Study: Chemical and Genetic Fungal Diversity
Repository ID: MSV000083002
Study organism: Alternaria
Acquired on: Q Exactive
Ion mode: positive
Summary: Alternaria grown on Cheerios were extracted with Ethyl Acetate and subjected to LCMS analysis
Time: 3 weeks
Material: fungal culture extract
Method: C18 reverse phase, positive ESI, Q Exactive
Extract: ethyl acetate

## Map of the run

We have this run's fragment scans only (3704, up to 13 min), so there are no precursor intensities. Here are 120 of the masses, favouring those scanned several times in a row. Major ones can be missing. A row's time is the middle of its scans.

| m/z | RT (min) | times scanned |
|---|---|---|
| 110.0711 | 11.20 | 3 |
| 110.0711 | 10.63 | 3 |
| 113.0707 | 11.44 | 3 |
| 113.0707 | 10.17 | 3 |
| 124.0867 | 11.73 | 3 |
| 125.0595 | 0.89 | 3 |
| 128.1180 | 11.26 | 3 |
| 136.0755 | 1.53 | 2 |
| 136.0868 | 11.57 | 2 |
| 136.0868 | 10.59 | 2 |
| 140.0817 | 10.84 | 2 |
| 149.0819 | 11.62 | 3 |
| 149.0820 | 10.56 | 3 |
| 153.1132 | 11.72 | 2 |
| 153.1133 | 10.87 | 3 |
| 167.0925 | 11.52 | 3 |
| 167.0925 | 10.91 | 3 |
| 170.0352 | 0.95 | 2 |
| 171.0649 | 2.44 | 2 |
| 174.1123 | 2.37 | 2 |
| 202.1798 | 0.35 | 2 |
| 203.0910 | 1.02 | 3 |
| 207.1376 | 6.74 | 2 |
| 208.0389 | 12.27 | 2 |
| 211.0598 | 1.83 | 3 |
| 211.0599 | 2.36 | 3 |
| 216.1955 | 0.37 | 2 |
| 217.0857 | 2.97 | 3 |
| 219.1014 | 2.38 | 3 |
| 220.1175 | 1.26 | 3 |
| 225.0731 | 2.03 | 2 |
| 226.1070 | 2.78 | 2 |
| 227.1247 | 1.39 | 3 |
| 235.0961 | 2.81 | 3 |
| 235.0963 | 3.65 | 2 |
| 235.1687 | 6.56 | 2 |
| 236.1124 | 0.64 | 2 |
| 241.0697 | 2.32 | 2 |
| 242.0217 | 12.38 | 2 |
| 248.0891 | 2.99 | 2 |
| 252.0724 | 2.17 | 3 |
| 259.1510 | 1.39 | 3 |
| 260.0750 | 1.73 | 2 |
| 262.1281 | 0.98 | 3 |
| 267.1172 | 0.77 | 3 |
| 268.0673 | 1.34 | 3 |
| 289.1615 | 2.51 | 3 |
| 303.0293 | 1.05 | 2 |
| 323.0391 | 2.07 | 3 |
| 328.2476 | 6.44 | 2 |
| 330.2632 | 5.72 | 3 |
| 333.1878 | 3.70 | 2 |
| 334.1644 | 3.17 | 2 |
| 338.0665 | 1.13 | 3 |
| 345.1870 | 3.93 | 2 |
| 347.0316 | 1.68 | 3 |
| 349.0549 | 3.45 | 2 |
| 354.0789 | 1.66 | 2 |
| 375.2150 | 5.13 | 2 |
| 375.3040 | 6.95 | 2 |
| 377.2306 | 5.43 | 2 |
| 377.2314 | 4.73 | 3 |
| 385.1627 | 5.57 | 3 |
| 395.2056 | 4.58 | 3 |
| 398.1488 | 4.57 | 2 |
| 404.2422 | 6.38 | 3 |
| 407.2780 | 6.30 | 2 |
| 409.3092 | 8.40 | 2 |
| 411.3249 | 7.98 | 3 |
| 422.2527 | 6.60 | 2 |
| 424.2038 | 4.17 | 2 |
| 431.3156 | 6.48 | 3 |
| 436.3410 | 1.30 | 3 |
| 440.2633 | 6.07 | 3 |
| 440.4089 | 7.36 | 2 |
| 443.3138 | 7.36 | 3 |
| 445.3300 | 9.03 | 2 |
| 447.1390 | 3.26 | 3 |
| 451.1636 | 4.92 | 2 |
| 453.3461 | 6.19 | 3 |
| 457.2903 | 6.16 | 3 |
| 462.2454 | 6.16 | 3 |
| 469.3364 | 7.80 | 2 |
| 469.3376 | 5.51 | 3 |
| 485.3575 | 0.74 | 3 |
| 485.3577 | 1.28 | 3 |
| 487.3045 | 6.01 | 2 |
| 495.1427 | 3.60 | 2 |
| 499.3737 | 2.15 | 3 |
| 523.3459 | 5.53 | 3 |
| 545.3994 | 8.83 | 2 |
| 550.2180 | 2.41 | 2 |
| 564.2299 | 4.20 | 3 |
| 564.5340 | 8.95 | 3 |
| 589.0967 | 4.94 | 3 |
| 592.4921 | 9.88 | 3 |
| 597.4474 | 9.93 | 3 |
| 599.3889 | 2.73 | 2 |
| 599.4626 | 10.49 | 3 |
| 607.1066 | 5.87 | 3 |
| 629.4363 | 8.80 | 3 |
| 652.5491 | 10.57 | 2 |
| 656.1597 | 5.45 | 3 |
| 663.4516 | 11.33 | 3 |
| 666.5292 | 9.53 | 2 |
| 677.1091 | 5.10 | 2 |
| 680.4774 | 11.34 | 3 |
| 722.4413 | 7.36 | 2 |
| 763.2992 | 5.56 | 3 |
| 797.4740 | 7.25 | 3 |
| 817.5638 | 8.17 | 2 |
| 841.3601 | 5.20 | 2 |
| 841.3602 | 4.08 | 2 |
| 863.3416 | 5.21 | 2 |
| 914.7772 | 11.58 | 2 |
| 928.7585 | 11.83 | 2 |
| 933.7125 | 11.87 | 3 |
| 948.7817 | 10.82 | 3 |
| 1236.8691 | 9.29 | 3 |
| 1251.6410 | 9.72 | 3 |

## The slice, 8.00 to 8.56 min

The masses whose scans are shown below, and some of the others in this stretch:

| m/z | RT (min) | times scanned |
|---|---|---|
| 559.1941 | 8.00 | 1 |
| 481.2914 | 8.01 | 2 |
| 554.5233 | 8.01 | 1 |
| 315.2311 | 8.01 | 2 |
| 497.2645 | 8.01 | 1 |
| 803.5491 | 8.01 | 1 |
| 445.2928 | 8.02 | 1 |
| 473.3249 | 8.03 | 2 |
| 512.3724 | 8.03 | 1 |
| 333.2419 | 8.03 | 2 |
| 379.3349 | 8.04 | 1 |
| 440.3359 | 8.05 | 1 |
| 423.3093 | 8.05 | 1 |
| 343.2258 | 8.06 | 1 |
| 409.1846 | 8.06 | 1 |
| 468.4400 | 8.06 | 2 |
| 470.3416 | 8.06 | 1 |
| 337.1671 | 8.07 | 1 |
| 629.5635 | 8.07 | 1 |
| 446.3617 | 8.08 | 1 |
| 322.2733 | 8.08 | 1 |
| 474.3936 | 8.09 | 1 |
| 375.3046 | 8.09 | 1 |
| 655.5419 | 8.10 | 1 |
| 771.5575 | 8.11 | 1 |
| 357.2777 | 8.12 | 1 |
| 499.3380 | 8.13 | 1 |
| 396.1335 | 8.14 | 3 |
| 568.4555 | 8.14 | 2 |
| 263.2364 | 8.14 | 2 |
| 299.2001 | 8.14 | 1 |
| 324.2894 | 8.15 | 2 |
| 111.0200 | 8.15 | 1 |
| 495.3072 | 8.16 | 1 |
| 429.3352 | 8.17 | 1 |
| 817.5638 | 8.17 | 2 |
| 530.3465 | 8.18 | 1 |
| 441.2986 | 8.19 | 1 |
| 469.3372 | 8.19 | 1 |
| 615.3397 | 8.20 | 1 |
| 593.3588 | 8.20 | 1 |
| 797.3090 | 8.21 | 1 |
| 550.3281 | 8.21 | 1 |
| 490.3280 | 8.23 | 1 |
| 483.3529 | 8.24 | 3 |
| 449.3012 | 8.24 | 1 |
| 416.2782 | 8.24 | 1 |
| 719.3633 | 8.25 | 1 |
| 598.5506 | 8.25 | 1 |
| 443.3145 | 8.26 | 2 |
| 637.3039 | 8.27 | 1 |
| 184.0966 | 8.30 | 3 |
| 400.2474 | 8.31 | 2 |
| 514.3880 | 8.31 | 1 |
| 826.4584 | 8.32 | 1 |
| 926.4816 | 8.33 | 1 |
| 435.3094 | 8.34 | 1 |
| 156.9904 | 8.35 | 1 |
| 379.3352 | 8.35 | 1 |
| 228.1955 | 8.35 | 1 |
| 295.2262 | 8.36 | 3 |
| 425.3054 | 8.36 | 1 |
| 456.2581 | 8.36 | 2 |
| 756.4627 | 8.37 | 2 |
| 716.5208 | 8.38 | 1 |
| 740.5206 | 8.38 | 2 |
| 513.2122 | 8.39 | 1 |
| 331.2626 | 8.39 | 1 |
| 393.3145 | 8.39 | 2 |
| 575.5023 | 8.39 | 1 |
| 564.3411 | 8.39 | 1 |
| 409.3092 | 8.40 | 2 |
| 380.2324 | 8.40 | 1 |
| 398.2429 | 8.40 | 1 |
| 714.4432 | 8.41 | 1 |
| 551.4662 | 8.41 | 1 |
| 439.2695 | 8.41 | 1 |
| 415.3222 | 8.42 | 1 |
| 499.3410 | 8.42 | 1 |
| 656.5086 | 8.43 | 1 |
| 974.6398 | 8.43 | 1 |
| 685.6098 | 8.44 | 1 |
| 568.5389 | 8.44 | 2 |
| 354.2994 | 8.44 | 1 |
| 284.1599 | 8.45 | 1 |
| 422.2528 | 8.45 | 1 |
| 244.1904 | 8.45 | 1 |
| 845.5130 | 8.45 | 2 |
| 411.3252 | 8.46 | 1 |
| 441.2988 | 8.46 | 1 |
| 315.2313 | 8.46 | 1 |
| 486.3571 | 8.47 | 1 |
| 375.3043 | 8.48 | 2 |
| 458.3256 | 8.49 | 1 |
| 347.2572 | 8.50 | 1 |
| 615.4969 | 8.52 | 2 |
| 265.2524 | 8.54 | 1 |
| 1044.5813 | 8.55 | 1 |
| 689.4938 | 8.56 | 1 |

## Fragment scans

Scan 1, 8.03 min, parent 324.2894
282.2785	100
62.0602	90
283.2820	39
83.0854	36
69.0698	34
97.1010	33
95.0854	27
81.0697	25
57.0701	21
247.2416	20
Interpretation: Fragments are those of a N-acylethanolamine. Mass fits NAE 18:2, C20H37NO2, as [M+H]+.
Fragment ions:
- 282.2785 C18H36NO+ (loss of C2H2O)
- 247.2416 C18H31+ (loss of C2H7NO2)
- 97.1010 C7H13+
- 95.0854 C7H11+
- 83.0854 C6H11+
- 81.0697 C6H9+
- 69.0698 C5H9+
- 62.0602 C2H8NO+
- 57.0701 C4H9+

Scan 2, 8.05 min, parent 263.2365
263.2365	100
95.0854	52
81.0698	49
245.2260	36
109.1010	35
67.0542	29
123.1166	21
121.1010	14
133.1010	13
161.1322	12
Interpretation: Ion formula C18H31O+; adduct and structure open. Likely class: Fatty Acyls.
Fragment ions:
- 263.2365 C18H31O+ (precursor)
- 245.2260 C18H29+ (loss of H2O)
- 161.1322 C12H17+
- 133.1010 C10H13+
- 123.1166 C9H15+
- 121.1010 C9H13+
- 109.1010 C8H13+
- 95.0854 C7H11+
- 81.0698 C6H9+
- 67.0542 C5H7+

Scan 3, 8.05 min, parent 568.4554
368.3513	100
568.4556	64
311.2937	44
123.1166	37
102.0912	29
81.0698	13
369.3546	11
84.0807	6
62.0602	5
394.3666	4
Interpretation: Likely formula C33H61NO6 ([M+H]+, ion C33H62NO6+). Likely class: Fatty Acyls.
Fragment ions:
- 568.4556 C33H62NO6+ (precursor)
- 394.3666 C25H48NO2+
- 368.3513 C23H46NO2+
- 311.2937 C20H39O2+
- 123.1166 C9H15+
- 102.0912 C5H12NO+
- 84.0807 C5H10N+
- 81.0698 C6H9+
- 62.0602 C2H8NO+
Candidates for C33H61NO6 [M+H]+, with the chance of each:
- CCCCCCCCCCCCCCCCCC(=O)OCCN1C(C)(C)CC(OC(=O)CCC(=O)O)CC1(C)C (in silico) 0.22
- something else 0.78

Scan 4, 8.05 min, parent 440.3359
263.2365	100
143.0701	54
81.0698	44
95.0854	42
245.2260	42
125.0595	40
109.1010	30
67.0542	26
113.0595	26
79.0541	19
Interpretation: Ion formula C25H46NO5+; adduct and structure open.
Fragment ions:
- 263.2365 C18H31O+
- 245.2260 C18H29+
- 143.0701 C7H11O3+
- 125.0595 C7H9O2+
- 113.0595 C6H9O2+
- 109.1010 C8H13+
- 95.0854 C7H11+
- 81.0698 C6H9+
- 79.0541 C6H7+
- 67.0542 C5H7+

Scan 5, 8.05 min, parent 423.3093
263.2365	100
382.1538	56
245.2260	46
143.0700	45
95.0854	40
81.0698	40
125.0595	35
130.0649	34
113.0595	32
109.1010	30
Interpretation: Tentative composition C25H43O5+.
Fragment ions:
- 263.2365 C18H31O+
- 245.2260 C18H29+
- 143.0700 C7H11O3+
- 125.0595 C7H9O2+
- 113.0595 C6H9O2+
- 109.1010 C8H13+
- 95.0854 C7H11+
- 81.0698 C6H9+

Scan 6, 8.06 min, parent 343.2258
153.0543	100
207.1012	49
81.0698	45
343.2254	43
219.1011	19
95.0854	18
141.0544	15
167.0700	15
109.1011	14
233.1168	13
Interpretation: Ion formula C22H31O3+; adduct and structure open.
Fragment ions:
- 343.2254 C22H31O3+ (precursor)
- 233.1168 C14H17O3+
- 219.1011 C13H15O3+
- 207.1012 C12H15O3+
- 167.0700 C9H11O3+
- 153.0543 C8H9O3+
- 141.0544 C7H9O3+
- 109.1011 C8H13+
- 95.0854 C7H11+
- 81.0698 C6H9+

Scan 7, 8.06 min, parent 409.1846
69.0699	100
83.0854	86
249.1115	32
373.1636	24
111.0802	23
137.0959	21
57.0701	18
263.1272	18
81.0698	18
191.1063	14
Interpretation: Ion formula C21H29O8+; adduct and structure open.
Fragment ions:
- 373.1636 C21H25O6+ (loss of 2 H2O)
- 263.1272 C15H19O4+
- 249.1115 C14H17O4+
- 191.1063 C12H15O2+
- 137.0959 C9H13O+
- 111.0802 C7H11O+
- 83.0854 C6H11+
- 81.0698 C6H9+
- 69.0699 C5H9+
- 57.0701 C4H9+

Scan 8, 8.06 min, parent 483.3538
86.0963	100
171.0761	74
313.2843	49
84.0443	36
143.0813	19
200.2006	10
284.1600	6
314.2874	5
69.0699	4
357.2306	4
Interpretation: Tentative composition C25H47N4O5+.
Fragment ions:
- 313.2843 C18H37N2O2+
- 284.1600 C13H22N3O4+
- 200.2006 C12H26NO+
- 171.0761 C7H11N2O3+
- 143.0813 C6H11N2O2+
- 86.0963 C5H12N+
- 84.0443 C4H6NO+
- 69.0699 C5H9+

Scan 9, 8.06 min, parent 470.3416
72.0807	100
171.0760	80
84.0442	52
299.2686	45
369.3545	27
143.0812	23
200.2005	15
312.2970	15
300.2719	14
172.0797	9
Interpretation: By mass alone: 171.0760 C7H11N2O3+, 143.0812 C6H11N2O2+, 84.0442 C4H6NO+, 72.0807 C4H10N+. Commonly read as 84.0442 (glutamate or glutamine fragment), though other structures fit.

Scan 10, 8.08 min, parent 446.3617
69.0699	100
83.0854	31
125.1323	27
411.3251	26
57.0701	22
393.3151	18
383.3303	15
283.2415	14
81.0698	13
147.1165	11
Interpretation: Likely formula C28H44O3 ([M+NH4]+, ion C28H48NO3+).
Fragment ions:
- 411.3251 C28H43O2+ (loss of H2O + NH3)
- 393.3151 C28H41O+ (loss of 2 H2O + NH3)
- 383.3303 C27H43O+ (loss of CH5NO2)
- 283.2415 C21H31+
- 147.1165 C11H15+
- 125.1323 C9H17+
- 83.0854 C6H11+
- 81.0698 C6H9+
- 69.0699 C5H9+
- 57.0701 C4H9+

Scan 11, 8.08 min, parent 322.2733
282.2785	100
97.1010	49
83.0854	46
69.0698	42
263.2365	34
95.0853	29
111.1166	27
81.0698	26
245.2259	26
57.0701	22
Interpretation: Ion formula C20H36NO2+; adduct and structure open.
Fragment ions:
- 263.2365 C18H31O+ (loss of C2H5NO)
- 245.2259 C18H29+ (loss of C2H7NO2)
- 111.1166 C8H15+
- 97.1010 C7H13+
- 95.0853 C7H11+
- 83.0854 C6H11+
- 81.0698 C6H9+
- 69.0698 C5H9+
- 57.0701 C4H9+

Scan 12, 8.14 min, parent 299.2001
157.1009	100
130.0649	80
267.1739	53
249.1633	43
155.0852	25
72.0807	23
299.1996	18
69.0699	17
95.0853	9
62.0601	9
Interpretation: Tentative composition C20H27O2+.
Fragment ions:
- 299.1996 C20H27O2+ (precursor)
- 267.1739 C19H23O+ (loss of CH4O)
- 249.1633 C19H21+
- 157.1009 C12H13+
- 155.0852 C12H11+
- 95.0853 C7H11+
- 69.0699 C5H9+

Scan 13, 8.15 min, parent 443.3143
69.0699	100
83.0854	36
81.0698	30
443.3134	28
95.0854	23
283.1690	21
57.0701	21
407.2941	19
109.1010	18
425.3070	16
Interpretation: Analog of Ergosterol peroxide (CC(C)C(C)C=CC(C)C1CCC2C1(C)CCC1C23C=CC2(CC(O)CCC12C)OO3); mass difference +13.9793, +O -H2. Ion C28H43O4+, neutral C28H42O4. Reads as CH2 oxidized to a carbonyl. Treat the relationship as a lead only.
Fragment ions:
- 443.3134 C28H43O4+ (precursor)
- 407.2941 C28H39O2+ (loss of 2 H2O)
- 283.1690 C19H23O2+
- 109.1010 C8H13+
- 95.0854 C7H11+
- 83.0854 C6H11+
- 81.0698 C6H9+
- 69.0699 C5H9+
- 57.0701 C4H9+

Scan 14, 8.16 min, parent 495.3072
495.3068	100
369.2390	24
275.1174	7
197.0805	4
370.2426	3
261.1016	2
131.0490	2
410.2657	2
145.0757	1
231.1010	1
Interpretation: Ion formula C29H44NaO5+; adduct and structure open. This ion alone may not settle the call.
Fragment ions:
- 495.3068 C29H44NaO5+ (precursor)
- 369.2390 C22H34NaO3+
- 231.1010 C14H15O3+
- 197.0805 C10H13O4+
- 131.0490 C9H7O+

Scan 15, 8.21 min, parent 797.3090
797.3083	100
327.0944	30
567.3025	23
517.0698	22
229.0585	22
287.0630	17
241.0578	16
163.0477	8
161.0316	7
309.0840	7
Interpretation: Unassigned.

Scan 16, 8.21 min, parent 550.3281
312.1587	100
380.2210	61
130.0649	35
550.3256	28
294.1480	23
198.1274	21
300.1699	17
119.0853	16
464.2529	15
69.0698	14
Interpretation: By mass alone: 130.0649 C9H8N+, 119.0853 C9H11+, 69.0698 C5H9+. Commonly read as 130.0649 (indole methylene), though other structures fit.

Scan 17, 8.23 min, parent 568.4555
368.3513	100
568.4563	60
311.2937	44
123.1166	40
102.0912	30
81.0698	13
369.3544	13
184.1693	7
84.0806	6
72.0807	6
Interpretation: Likely formula C33H61NO6 ([M+H]+, ion C33H62NO6+). Likely class: Fatty Acyls.
Fragment ions:
- 568.4563 C33H62NO6+ (precursor)
- 368.3513 C23H46NO2+
- 311.2937 C20H39O2+
- 184.1693 C11H22NO+
- 123.1166 C9H15+
- 102.0912 C5H12NO+
- 84.0806 C5H10N+
- 81.0698 C6H9+
- 72.0807 C4H10N+
Candidates for C33H61NO6 [M+H]+, with the chance of each:
- CCCCCCCCCCCCCCCCCC(=O)OCCN1C(C)(C)CC(OC(=O)CCC(=O)O)CC1(C)C (in silico) 0.22
- something else 0.78

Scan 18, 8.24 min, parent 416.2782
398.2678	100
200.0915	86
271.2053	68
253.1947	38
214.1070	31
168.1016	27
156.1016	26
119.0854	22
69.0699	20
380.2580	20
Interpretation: Likely formula C25H37NO4 ([M+H]+, ion C25H38NO4+).
Fragment ions:
- 398.2678 C25H36NO3+ (loss of H2O)
- 380.2580 C25H34NO2+ (loss of 2 H2O)
- 271.2053 C19H27O+
- 253.1947 C19H25+
- 214.1070 C10H16NO4+
- 200.0915 C9H14NO4+
- 168.1016 C9H14NO2+
- 156.1016 C8H14NO2+
- 119.0854 C9H11+
- 69.0699 C5H9+
Candidates for C25H37NO4 [M+H]+, with the chance of each:
- CC1CC(C)C2C(C=CC(C3(C)OC3C)C2C(=O)C2=C(O)C(C(C)C)N(C)C2=O)C1 0.35
- something else 0.65

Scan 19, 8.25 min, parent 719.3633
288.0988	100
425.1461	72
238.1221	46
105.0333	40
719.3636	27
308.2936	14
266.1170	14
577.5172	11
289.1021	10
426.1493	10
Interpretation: No annotation.

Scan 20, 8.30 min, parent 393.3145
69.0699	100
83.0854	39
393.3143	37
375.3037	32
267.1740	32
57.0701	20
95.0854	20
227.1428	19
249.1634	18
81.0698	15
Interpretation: Ion formula C28H41O+; adduct and structure open. Likely class: Steroids and steroid derivatives.
Fragment ions:
- 393.3143 C28H41O+ (precursor)
- 375.3037 C28H39+ (loss of H2O)
- 267.1740 C19H23O+
- 249.1634 C19H21+
- 227.1428 C16H19O+
- 95.0854 C7H11+
- 83.0854 C6H11+
- 81.0698 C6H9+
- 69.0699 C5H9+
- 57.0701 C4H9+

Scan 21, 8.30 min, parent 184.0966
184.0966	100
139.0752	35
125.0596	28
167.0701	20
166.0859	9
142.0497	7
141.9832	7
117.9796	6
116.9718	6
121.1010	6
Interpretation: Ion formula C9H14NO3+; adduct and structure open.
Fragment ions:
- 184.0966 C9H14NO3+ (precursor)
- 167.0701 C9H11O3+ (loss of NH3)
- 166.0859 C9H12NO2+ (loss of H2O)
- 142.0497 C6H8NO3+ (loss of C3H6)
- 139.0752 C8H11O2+ (loss of CH3NO)
- 125.0596 C7H9O2+ (loss of C2H5NO)
Candidates for C9H13NO3 [M+H]+, with the chance of each:
- 3-Aipta, CC(=O)C1=C(O)C(C(C)C)NC1=O 0.10
- something else 0.90

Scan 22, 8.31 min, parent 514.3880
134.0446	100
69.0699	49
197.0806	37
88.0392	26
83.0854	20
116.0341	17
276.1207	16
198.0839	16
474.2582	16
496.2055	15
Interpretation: Likely formula C32H51NO4 ([M+H]+, ion C32H52NO4+).
Fragment ions:
- 197.0806 C10H13O4+
- 134.0446 C4H8NO4+
- 116.0341 C4H6NO3+
- 88.0392 C3H6NO2+
- 83.0854 C6H11+
- 69.0699 C5H9+

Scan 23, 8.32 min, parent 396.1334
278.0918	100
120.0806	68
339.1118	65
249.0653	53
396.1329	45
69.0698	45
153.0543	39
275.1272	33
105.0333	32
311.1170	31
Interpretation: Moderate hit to 6'-methyl-3-phenylspiro[oxirane-2,7'-quinazolino[3,2-a][1,4]benzodiazepine]-5',13'-dione, CN1C(=O)c2ccccc2-n2c(nc3ccccc3c2=O)C12OC2c1ccccc1; C24H17N3O3 as [M+H]+. The formula is firmer than the structure. Belongs to Organoheterocyclic compounds / Pyrimidodiazepines.
Fragment ions:
- 396.1329 C24H18N3O3+ (precursor)
- 339.1118 C22H15N2O2+ (loss of C2H3NO)
- 311.1170 C21H15N2O+ (loss of C3H3NO2)
- 278.0918 C16H12N3O2+
- 249.0653 C15H9N2O2+
- 120.0806 C8H10N+
- 105.0333 C7H5O+

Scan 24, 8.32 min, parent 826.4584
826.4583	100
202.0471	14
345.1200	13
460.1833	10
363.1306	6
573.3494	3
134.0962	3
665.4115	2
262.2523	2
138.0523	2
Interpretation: By mass alone: 134.0962 C9H12N+.

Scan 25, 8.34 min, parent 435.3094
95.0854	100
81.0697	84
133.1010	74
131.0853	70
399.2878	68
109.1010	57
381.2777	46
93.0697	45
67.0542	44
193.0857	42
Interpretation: Ion formula C26H43O5+; adduct and structure open.
Fragment ions:
- 399.2878 C26H39O3+ (loss of 2 H2O)
- 381.2777 C26H37O2+ (loss of 3 H2O)
- 193.0857 C11H13O3+
- 133.1010 C10H13+
- 131.0853 C10H11+
- 109.1010 C8H13+
- 95.0854 C7H11+
- 93.0697 C7H9+
- 81.0697 C6H9+
- 67.0542 C5H7+

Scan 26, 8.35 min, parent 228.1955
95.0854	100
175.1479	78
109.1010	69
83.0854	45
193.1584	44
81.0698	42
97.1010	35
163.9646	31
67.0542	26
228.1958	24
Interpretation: Ion formula C13H26NO2+; adduct and structure open. Likely class: Fatty Acyls.
Fragment ions:
- 228.1958 C13H26NO2+ (precursor)
- 193.1584 C13H21O+ (loss of H2O + NH3)
- 175.1479 C13H19+ (loss of 2 H2O + NH3)
- 109.1010 C8H13+
- 97.1010 C7H13+
- 95.0854 C7H11+
- 83.0854 C6H11+
- 81.0698 C6H9+
- 67.0542 C5H7+

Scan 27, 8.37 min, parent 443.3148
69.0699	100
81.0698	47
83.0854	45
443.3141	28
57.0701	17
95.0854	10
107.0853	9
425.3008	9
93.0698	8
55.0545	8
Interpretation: Ion formula C28H43O4+; adduct and structure open.
Fragment ions:
- 443.3141 C28H43O4+ (precursor)
- 107.0853 C8H11+
- 95.0854 C7H11+
- 93.0698 C7H9+
- 83.0854 C6H11+
- 81.0698 C6H9+
- 69.0699 C5H9+
- 57.0701 C4H9+
- 55.0545 C4H7+

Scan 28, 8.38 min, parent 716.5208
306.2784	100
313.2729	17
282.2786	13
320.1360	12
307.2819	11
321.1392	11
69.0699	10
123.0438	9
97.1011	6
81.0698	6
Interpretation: Ion formula C39H75NO8P+; adduct and structure open. Likely class: Glycerophospholipids.
Fragment ions:
- 313.2729 C19H37O3+
- 306.2784 C20H36NO+
- 282.2786 C18H36NO+
- 123.0438 C7H7O2+
- 97.1011 C7H13+
- 81.0698 C6H9+
- 69.0699 C5H9+

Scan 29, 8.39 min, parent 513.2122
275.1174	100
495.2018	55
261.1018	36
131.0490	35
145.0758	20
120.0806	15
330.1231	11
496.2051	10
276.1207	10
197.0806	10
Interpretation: Likely formula C29H28N4O5 ([M+H]+, ion C29H29N4O5+). Likely class: Carboxylic acids and derivatives.
Fragment ions:
- 495.2018 C29H27N4O4+ (loss of H2O)
- 330.1231 C20H16N3O2+
- 275.1174 C18H15N2O+
- 261.1018 C17H13N2O+
- 197.0806 C10H13O4+
- 145.0758 C9H9N2+
- 131.0490 C9H7O+
- 120.0806 C8H10N+

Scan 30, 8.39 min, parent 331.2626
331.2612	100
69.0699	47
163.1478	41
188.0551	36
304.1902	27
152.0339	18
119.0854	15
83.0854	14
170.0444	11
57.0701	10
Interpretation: Ion formula C22H35O2+; adduct and structure open.
Fragment ions:
- 331.2612 C22H35O2+ (precursor)
- 163.1478 C12H19+
- 119.0854 C9H11+
- 83.0854 C6H11+
- 69.0699 C5H9+
- 57.0701 C4H9+

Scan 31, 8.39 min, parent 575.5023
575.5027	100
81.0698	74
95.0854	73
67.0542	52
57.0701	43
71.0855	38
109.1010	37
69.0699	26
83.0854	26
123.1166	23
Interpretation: Likely formula C37H68O5 ([M+H-H2O]+, ion C37H67O4+). Likely class: Glycerolipids.
Fragment ions:
- 575.5027 C37H67O4+ (precursor)
- 123.1166 C9H15+
- 109.1010 C8H13+
- 95.0854 C7H11+
- 83.0854 C6H11+
- 81.0698 C6H9+
- 71.0855 C5H11+
- 69.0699 C5H9+
- 67.0542 C5H7+
- 57.0701 C4H9+

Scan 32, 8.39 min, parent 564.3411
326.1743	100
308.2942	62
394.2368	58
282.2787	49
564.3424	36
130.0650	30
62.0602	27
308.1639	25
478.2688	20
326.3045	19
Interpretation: By mass alone: 130.0650 C9H8N+, 62.0602 C2H8NO+. Commonly read as 130.0650 (indole methylene), though other structures fit.

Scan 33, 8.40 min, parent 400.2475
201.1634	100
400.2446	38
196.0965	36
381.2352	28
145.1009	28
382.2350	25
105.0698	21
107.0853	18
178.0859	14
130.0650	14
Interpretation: Tentative: Altersetin (C24H33NO4, [M+H]+), CC=CC=CC1C=CC2CC(C)CCC2C1(C)C(O)=C1C(=O)C(C(C)O)N=C1O, or a close isomer. Ambiguous: CC=CC=CC1C=CC2CC(C)CCC2C1(C)C(=O)c1c(O)[nH]c(C(C)O)c1O fits too. Class: Organoheterocyclic compounds > Pyrrolines.
Fragment ions:
- 400.2446 C24H34NO4+ (precursor)
- 201.1634 C15H21+
- 196.0965 C10H14NO3+
- 178.0859 C10H12NO2+
- 145.1009 C11H13+
- 107.0853 C8H11+
- 105.0698 C8H9+

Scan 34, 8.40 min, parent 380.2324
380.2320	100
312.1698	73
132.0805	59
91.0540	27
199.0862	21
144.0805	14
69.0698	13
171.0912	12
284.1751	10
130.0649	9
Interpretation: Likely formula C23H29N3O2 ([M+H]+, ion C23H30N3O2+).
Fragment ions:
- 380.2320 C23H30N3O2+ (precursor)
- 312.1698 C18H22N3O2+ (loss of C5H8)
- 284.1751 C17H22N3O+ (loss of C6H8O)
- 199.0862 C12H11N2O+
- 171.0912 C11H11N2+
- 144.0805 C10H10N+
- 132.0805 C9H10N+
- 130.0649 C9H8N+
- 91.0540 C7H7+
- 69.0698 C5H9+

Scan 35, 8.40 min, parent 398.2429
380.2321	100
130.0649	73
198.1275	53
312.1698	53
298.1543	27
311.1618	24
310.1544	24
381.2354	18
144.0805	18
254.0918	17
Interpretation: Ion formula C23H32N3O3+; adduct and structure open.
Fragment ions:
- 380.2321 C23H30N3O2+ (loss of H2O)
- 312.1698 C18H22N3O2+ (loss of C5H10O)
- 311.1618 C18H21N3O2+•
- 310.1544 C18H20N3O2+ (loss of C5H12O)
- 298.1543 C17H20N3O2+
- 254.0918 C14H12N3O2+
- 198.1275 C14H16N+
- 144.0805 C10H10N+
- 130.0649 C9H8N+

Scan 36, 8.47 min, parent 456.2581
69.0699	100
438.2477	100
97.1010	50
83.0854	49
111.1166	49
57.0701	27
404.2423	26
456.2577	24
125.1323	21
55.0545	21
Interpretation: Ion formula C23H38NO8+; adduct and structure open.
Fragment ions:
- 456.2577 C23H38NO8+ (precursor)
- 438.2477 C23H36NO7+ (loss of H2O)
- 125.1323 C9H17+
- 111.1166 C8H15+
- 97.1010 C7H13+
- 83.0854 C6H11+
- 69.0699 C5H9+
- 57.0701 C4H9+
- 55.0545 C4H7+

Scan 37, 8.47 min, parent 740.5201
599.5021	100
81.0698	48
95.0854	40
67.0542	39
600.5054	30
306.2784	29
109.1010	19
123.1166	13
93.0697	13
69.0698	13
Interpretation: Fragments are those of a phosphatidylethanolamine. Mass fits PE 36:4, C41H74NO8P, as [M+H]+. Only the total of carbons and double bonds is known.
Fragment ions:
- 599.5021 C39H67O4+
- 306.2784 C20H36NO+
- 123.1166 C9H15+
- 109.1010 C8H13+
- 95.0854 C7H11+
- 93.0697 C7H9+
- 81.0698 C6H9+
- 69.0698 C5H9+
- 67.0542 C5H7+

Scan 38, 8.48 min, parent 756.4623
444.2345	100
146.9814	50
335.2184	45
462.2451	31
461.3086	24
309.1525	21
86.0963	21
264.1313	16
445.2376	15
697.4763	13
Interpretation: By mass alone: 86.0963 C5H12N+.

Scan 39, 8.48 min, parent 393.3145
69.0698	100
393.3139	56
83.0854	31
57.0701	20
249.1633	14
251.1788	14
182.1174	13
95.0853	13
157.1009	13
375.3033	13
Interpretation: Ion formula C28H41O+; adduct and structure open.
Fragment ions:
- 393.3139 C28H41O+ (precursor)
- 375.3033 C28H39+ (loss of H2O)
- 251.1788 C19H23+
- 249.1633 C19H21+
- 157.1009 C12H13+
- 95.0853 C7H11+
- 83.0854 C6H11+
- 69.0698 C5H9+
- 57.0701 C4H9+

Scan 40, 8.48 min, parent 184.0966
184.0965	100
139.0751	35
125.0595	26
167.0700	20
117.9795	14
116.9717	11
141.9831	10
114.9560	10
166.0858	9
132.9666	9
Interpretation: Ion formula C9H14NO3+; adduct and structure open.
Fragment ions:
- 184.0965 C9H14NO3+ (precursor)
- 167.0700 C9H11O3+ (loss of NH3)
- 166.0858 C9H12NO2+ (loss of H2O)
- 139.0751 C8H11O2+ (loss of CH3NO)
- 125.0595 C7H9O2+ (loss of C2H5NO)
Candidates for C9H13NO3 [M+H]+, with the chance of each:
- 3-Aipta, CC(=O)C1=C(O)C(C(C)C)NC1=O 0.10
- something else 0.90

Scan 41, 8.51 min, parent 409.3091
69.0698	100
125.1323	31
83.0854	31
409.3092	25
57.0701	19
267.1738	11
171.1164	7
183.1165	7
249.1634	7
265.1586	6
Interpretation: Ion formula C28H41O2+; adduct and structure open.
Fragment ions:
- 409.3092 C28H41O2+ (precursor)
- 267.1738 C19H23O+
- 265.1586 C19H21O+
- 249.1634 C19H21+
- 183.1165 C14H15+
- 171.1164 C13H15+
- 125.1323 C9H17+
- 83.0854 C6H11+
- 69.0698 C5H9+
- 57.0701 C4H9+

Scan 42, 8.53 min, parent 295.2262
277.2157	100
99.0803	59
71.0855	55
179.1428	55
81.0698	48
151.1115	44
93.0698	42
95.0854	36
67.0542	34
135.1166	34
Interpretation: C18H30O3, seen as [M+H]+: FA 18:3;O. Compound class: fatty acid.
Fragment ions:
- 277.2157 C18H29O2+ (loss of H2O)
- 179.1428 C12H19O+
- 151.1115 C10H15O+
- 135.1166 C10H15+
- 99.0803 C6H11O+
- 95.0854 C7H11+
- 93.0698 C7H9+
- 81.0698 C6H9+
- 71.0855 C5H11+
- 67.0542 C5H7+

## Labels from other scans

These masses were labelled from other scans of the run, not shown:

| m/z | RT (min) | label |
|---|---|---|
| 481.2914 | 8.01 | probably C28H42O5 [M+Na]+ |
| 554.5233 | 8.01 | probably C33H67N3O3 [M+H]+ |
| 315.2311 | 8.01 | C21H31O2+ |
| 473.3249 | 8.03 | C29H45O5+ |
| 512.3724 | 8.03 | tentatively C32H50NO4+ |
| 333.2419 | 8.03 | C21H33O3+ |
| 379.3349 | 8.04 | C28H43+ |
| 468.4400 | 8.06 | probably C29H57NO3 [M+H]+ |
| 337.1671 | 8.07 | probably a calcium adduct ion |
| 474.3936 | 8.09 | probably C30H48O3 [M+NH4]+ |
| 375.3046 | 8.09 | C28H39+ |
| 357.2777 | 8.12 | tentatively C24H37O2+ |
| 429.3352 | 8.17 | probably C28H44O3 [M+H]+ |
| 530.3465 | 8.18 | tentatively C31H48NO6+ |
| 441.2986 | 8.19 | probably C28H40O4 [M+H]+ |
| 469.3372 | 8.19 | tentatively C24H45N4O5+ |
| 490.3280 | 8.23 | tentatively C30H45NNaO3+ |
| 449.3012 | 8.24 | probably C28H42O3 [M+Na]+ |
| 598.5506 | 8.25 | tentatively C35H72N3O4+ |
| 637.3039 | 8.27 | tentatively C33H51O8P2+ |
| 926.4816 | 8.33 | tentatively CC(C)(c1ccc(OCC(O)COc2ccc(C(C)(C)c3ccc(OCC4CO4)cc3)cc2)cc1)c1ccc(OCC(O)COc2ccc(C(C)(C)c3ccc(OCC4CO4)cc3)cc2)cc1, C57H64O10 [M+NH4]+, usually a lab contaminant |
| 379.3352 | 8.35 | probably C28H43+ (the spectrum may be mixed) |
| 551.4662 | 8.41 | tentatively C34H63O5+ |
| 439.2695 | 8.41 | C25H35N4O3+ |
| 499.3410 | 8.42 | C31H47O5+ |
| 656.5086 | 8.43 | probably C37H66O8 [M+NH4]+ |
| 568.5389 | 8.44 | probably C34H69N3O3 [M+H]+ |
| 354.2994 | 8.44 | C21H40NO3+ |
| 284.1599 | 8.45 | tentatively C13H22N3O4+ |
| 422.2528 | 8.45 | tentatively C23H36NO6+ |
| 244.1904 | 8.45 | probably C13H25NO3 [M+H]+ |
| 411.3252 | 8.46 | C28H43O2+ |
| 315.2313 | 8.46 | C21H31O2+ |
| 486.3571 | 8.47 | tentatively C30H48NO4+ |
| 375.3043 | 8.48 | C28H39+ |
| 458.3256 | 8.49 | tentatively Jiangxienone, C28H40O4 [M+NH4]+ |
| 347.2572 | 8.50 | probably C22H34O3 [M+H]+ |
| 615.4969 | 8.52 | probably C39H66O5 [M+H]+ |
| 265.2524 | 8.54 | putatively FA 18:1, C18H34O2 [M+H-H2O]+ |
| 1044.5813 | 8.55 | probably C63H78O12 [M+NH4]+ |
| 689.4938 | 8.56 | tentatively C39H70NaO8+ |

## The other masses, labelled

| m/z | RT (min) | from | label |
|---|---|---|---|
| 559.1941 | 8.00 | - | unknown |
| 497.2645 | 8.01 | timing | probably [M+K]+ of the molecule that gives 481.2914 (C28H42O5) |
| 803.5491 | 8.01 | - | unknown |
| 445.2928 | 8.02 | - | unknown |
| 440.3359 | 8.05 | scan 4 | C25H46NO5+ |
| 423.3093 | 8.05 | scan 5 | tentatively C25H43O5+ |
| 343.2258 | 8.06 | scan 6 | C22H31O3+ |
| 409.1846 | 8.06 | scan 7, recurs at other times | C21H29O8+ (perhaps background, or a peak's tail) |
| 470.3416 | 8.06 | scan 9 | unknown |
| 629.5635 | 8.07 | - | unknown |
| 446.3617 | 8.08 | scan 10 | probably C28H44O3 [M+NH4]+ |
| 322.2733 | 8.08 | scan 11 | C20H36NO2+ |
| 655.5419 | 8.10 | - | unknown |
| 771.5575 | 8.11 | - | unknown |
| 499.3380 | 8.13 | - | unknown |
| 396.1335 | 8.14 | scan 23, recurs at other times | tentatively 6'-methyl-3-phenylspiro[oxirane-2,7'-quinazolino[3,2-a][1,4]benzodiazepine]-5',13'-dione or an isomer, C24H17N3O3 [M+H]+ (perhaps background, or a peak's tail) |
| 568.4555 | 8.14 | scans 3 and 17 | probably C33H61NO6 [M+H]+ |
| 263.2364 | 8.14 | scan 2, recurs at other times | C18H31O+ (perhaps background, or a peak's tail) |
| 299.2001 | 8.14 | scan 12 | tentatively C20H27O2+ |
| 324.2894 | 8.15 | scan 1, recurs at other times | NAE 18:2, C20H37NO2 [M+H]+ (perhaps background, or a peak's tail) |
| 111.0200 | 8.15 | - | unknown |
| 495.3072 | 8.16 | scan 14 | probably C29H44NaO5+ |
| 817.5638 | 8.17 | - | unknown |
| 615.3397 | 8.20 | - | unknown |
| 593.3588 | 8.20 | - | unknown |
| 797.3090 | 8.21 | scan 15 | unknown |
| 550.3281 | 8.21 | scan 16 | unknown |
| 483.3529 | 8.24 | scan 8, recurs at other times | tentatively C25H47N4O5+ (perhaps background, or a peak's tail) |
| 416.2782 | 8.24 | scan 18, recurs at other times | probably C25H37NO4 [M+H]+ (perhaps background, or a peak's tail) |
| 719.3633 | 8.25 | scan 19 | unknown |
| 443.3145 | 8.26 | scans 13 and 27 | C28H43O4+ |
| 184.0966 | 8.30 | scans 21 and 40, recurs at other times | C9H14NO3+ (perhaps background, or a peak's tail) |
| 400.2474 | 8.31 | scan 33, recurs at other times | tentatively Altersetin or an isomer, C24H33NO4 [M+H]+ (perhaps background, or a peak's tail) |
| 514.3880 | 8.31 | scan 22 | probably C32H51NO4 [M+H]+ |
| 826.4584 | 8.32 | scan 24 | unknown |
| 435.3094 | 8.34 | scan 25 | C26H43O5+ |
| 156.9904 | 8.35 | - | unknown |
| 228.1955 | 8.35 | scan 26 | C13H26NO2+ |
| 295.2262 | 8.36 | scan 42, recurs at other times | putatively FA 18:3;O, C18H30O3 [M+H]+ (perhaps background, or a peak's tail) |
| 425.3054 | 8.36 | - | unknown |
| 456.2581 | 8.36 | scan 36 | C23H38NO8+ |
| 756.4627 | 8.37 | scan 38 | unknown |
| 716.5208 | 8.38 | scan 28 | C39H75NO8P+ |
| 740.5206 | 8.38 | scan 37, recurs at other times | PE 36:4, C41H74NO8P [M+H]+ (perhaps background, or a peak's tail) |
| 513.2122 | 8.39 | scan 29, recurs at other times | probably C29H28N4O5 [M+H]+ (perhaps background, or a peak's tail) |
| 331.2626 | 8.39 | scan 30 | C22H35O2+ |
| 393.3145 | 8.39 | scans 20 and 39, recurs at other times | C28H41O+ (perhaps background, or a peak's tail) |
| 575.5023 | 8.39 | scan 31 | probably C37H68O5 [M+H-H2O]+ |
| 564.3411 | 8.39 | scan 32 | unknown |
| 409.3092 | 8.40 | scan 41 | C28H41O2+ |
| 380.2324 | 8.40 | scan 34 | probably C23H29N3O2 [M+H]+ |
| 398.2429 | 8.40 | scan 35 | C23H32N3O3+ |
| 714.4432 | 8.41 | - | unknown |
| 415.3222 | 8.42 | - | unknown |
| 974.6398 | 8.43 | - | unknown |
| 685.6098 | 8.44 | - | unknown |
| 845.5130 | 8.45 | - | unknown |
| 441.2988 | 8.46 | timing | probably [M+H]+ of the molecule that gives 458.3256 (tentatively Jiangxienone) |

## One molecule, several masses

- At 8.01 min, 2 masses probably come from one molecule, C28H42O5: 481.2914 [M+Na]+ and 497.2645 [M+K]+.
- At 8.49 min, 2 masses probably come from one molecule, tentatively Jiangxienone (C28H40O4): 458.3256 [M+NH4]+ and 441.2988 [M+H]+.